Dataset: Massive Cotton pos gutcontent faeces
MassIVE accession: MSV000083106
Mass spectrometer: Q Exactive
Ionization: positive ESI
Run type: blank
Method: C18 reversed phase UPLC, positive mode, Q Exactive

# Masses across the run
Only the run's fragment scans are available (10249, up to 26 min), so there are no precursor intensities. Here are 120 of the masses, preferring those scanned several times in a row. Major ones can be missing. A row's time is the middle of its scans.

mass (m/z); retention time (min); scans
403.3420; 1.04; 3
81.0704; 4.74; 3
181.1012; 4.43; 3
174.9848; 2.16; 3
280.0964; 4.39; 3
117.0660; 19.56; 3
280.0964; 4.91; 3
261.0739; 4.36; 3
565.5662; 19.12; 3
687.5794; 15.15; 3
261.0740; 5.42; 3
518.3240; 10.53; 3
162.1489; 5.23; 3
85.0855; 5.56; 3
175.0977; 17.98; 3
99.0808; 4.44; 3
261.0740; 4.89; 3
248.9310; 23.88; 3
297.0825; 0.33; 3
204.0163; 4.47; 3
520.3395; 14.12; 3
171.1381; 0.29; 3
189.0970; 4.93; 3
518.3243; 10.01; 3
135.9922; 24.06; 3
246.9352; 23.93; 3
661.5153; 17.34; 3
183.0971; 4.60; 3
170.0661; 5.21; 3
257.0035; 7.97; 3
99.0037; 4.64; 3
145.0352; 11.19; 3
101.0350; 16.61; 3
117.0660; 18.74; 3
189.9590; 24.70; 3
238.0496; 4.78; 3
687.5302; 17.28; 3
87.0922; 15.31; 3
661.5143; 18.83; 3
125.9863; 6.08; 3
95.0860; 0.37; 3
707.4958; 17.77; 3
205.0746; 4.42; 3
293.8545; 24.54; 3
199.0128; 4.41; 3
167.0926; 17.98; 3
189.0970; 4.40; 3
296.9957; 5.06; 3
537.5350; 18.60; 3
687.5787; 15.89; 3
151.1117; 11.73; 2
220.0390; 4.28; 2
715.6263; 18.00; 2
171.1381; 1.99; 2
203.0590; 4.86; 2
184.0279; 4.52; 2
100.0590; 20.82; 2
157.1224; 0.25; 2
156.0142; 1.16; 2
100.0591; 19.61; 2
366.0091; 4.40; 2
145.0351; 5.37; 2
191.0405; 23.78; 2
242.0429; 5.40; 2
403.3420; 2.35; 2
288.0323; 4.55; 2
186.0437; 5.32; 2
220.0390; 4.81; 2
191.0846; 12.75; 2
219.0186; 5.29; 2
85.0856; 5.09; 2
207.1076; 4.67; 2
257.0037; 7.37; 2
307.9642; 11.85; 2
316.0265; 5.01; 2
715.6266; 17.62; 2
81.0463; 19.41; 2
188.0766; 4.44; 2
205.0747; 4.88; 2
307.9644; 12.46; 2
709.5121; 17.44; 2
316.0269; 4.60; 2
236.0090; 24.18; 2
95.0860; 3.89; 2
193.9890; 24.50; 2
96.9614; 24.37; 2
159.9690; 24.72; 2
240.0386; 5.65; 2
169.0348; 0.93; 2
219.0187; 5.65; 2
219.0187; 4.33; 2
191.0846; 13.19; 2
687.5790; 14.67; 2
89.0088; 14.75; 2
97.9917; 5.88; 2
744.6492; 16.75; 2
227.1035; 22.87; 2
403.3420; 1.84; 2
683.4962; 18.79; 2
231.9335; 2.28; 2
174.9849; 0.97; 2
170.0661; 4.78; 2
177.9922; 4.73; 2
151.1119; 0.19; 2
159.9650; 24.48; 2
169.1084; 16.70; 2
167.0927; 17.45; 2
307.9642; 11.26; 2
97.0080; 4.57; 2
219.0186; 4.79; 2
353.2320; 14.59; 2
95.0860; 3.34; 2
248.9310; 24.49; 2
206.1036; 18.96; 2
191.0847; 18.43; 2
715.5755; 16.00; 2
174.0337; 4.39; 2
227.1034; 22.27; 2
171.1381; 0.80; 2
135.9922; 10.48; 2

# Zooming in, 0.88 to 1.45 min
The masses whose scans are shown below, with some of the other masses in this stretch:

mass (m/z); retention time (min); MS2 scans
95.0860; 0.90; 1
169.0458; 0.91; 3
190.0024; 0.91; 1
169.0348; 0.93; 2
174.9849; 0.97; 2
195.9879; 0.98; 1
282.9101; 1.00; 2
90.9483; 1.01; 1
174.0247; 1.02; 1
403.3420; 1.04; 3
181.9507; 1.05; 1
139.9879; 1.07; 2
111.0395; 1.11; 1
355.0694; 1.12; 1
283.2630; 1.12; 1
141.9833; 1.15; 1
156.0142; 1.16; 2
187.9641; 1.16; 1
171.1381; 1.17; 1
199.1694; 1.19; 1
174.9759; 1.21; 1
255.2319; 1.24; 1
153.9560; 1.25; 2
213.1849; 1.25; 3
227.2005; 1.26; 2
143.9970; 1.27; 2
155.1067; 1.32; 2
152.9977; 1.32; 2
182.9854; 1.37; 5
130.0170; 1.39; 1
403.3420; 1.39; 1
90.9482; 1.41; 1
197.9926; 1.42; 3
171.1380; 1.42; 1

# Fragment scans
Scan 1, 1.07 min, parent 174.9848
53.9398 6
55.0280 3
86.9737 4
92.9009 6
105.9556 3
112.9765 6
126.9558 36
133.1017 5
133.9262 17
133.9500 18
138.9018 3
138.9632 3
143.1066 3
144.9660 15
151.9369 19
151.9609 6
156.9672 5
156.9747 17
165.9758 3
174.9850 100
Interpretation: Reads as inorganic or metal-containing ion.

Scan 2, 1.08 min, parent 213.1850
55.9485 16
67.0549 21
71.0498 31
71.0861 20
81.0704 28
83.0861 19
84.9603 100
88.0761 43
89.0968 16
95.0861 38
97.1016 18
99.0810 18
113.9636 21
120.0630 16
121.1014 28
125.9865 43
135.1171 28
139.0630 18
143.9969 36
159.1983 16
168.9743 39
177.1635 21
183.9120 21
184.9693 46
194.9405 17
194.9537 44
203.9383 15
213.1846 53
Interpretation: Likely formula C13H24O2 ([M+H]+, ion C13H25O2+).

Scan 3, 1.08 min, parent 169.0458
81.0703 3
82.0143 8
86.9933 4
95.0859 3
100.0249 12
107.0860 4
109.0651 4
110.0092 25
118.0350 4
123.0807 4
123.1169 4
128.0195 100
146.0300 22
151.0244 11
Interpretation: Reads as magnesium adduct ion (MgC5H9N2O3+).

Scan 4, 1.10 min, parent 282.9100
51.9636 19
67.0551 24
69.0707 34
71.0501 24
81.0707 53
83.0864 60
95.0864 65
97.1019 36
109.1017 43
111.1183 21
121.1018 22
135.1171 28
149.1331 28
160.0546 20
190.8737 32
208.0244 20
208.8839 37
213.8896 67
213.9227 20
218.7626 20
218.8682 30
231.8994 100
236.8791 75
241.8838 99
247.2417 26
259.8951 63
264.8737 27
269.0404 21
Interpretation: Reads as inorganic or metal-containing ion.

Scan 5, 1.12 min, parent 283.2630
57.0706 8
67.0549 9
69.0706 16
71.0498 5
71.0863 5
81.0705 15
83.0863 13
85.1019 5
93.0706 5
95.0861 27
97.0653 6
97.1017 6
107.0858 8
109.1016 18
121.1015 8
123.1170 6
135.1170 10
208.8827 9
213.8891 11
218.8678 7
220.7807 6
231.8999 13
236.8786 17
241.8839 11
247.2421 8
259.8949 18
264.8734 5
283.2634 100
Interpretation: Likely formula C18H34O2 ([M+H]+, ion C18H35O2+).
Peak formulas, by exact mass:
- 283.2634: precursor
- 247.2421: C18H31+ (loss of 2 H2O)
- 135.1170: C10H15+
- 123.1170: C9H15+ (loss of C9H20O2)
- 121.1015: C9H13+
- 109.1016: C8H13+ (loss of C10H22O2)
- 107.0858: C8H11+
- 97.1017: C7H13+ (loss of C11H22O2)
- 97.0653: C6H9O+ (loss of C12H26O)
- 95.0861: C7H11+ (loss of C11H24O2)
- 93.0706: C7H9+
- 85.1019: C6H13+ (loss of C12H22O2)
- 83.0863: C6H11+
- 81.0705: C6H9+
- 71.0863: C5H11+
- 71.0498: C4H7O+
- 69.0706: C5H9+
- 67.0549: C5H7+
- 57.0706: C4H9+

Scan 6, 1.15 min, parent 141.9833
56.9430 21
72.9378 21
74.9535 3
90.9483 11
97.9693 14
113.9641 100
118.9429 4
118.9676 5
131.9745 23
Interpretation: Reads as inorganic or metal-containing ion.

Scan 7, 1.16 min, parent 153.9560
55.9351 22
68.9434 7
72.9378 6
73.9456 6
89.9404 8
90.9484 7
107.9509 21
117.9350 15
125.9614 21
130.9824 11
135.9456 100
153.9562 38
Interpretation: Reads as inorganic or metal-containing ion.

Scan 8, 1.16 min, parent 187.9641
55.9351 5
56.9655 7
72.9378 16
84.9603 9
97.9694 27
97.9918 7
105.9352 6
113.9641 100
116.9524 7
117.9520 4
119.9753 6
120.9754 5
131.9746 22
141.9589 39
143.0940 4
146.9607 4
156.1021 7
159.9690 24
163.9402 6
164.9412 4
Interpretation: Reads as inorganic or metal-containing ion.

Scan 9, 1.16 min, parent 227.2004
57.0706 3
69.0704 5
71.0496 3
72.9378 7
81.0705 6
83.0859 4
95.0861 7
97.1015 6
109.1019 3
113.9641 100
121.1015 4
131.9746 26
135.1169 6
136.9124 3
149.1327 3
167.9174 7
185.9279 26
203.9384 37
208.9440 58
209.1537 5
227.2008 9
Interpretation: Ion formula probably C14H27O2+. This spectrum alone may not be enough to confirm it. Much of the strong signal is not assigned to this ion.

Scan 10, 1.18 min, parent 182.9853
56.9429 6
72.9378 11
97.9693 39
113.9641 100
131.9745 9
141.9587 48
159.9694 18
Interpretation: Reads as inorganic or metal-containing ion.

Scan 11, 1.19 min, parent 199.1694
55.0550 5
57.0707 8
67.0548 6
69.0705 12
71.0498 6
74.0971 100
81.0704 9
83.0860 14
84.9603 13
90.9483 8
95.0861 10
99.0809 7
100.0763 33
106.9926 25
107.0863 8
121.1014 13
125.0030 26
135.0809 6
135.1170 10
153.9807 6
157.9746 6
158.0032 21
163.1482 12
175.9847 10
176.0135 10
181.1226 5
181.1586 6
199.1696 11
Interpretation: Likely formula C12H22O2 ([M+H]+, ion C12H23O2+). Much of the strong signal is not assigned to this ion.

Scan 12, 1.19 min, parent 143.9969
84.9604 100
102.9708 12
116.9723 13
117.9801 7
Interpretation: Reads as inorganic or metal-containing ion.

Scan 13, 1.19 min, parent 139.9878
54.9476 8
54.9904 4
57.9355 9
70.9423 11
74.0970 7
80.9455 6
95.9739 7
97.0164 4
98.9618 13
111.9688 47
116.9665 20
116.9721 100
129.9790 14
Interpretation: Reads as inorganic or metal-containing ion.

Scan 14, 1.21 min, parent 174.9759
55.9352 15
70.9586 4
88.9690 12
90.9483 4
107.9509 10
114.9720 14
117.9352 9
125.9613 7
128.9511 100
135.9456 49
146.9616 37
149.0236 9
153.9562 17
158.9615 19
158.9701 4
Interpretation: Reads as inorganic or metal-containing ion.

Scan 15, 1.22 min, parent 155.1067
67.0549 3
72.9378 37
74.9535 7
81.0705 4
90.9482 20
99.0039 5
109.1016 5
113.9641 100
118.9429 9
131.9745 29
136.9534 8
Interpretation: Likely formula C9H14O2 ([M+H]+, ion C9H15O2+). Much of the strong signal is not assigned to this ion.

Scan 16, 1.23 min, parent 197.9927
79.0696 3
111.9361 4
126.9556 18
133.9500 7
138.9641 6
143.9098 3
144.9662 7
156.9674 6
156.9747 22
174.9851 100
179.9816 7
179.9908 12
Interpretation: Reads as inorganic or metal-containing ion.

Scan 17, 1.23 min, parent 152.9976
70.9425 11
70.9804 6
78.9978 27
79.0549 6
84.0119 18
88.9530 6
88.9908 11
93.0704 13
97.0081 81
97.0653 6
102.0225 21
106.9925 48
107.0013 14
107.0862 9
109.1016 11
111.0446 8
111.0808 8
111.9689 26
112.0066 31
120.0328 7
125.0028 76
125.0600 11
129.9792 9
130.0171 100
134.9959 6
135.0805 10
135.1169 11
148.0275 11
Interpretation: Reads as aluminium adduct ion (AlC3H5NO3Na+).

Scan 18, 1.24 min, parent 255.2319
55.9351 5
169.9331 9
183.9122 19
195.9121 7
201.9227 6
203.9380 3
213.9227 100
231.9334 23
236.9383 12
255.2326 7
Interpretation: Ion formula probably C16H31O2+. This spectrum alone may not be enough to confirm it. Much of the strong signal is not assigned to this ion.

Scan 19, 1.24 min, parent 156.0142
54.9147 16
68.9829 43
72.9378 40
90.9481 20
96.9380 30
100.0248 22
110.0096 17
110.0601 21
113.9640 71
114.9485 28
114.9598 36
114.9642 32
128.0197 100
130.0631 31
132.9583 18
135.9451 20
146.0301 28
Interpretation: Reads as magnesium adduct ion (MgC4H6NO4+). This scan alone may not settle the call.

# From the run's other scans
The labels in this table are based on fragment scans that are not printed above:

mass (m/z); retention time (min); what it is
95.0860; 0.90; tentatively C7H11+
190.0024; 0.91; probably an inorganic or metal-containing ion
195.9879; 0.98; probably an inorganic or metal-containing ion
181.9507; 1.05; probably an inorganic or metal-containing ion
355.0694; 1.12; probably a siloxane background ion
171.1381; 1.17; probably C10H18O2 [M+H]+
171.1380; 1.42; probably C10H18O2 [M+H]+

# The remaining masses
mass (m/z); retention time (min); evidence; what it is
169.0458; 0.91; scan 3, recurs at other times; probably a magnesium adduct ion (perhaps background, or a peak's tail)
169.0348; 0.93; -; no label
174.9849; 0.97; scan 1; probably an inorganic or metal-containing ion
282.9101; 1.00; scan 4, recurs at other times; probably an inorganic or metal-containing ion (perhaps background, or a peak's tail)
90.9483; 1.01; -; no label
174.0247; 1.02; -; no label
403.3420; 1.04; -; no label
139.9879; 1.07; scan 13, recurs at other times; probably an inorganic or metal-containing ion (perhaps background, or a peak's tail)
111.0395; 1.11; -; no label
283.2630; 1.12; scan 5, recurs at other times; probably C18H34O2 [M+H]+ (perhaps background, or a peak's tail)
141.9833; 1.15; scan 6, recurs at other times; probably an inorganic or metal-containing ion (perhaps background, or a peak's tail)
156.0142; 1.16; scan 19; probably a magnesium adduct ion
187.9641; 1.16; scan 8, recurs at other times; probably an inorganic or metal-containing ion (perhaps background, or a peak's tail)
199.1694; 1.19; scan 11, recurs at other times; probably C12H22O2 [M+H]+ (the spectrum may be mixed) (perhaps background, or a peak's tail)
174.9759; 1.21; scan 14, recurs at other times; probably an inorganic or metal-containing ion (perhaps background, or a peak's tail)
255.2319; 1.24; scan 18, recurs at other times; tentatively C16H31O2+ (the spectrum may be mixed) (perhaps background, or a peak's tail)
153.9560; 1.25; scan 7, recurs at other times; probably an inorganic or metal-containing ion (perhaps background, or a peak's tail)
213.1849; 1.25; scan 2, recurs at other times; probably C13H24O2 [M+H]+ (perhaps background, or a peak's tail)
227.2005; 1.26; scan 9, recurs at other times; tentatively C14H27O2+ (the spectrum may be mixed) (perhaps background, or a peak's tail)
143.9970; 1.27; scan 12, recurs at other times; probably an inorganic or metal-containing ion (perhaps background, or a peak's tail)
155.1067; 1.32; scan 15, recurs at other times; probably C9H14O2 [M+H]+ (the spectrum may be mixed) (perhaps background, or a peak's tail)
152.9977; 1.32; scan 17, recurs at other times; probably an aluminium adduct ion (perhaps background, or a peak's tail)
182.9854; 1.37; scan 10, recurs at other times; probably an inorganic or metal-containing ion (perhaps background, or a peak's tail)
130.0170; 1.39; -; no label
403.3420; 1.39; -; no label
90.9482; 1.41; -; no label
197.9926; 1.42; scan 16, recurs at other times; probably an inorganic or metal-containing ion (perhaps background, or a peak's tail)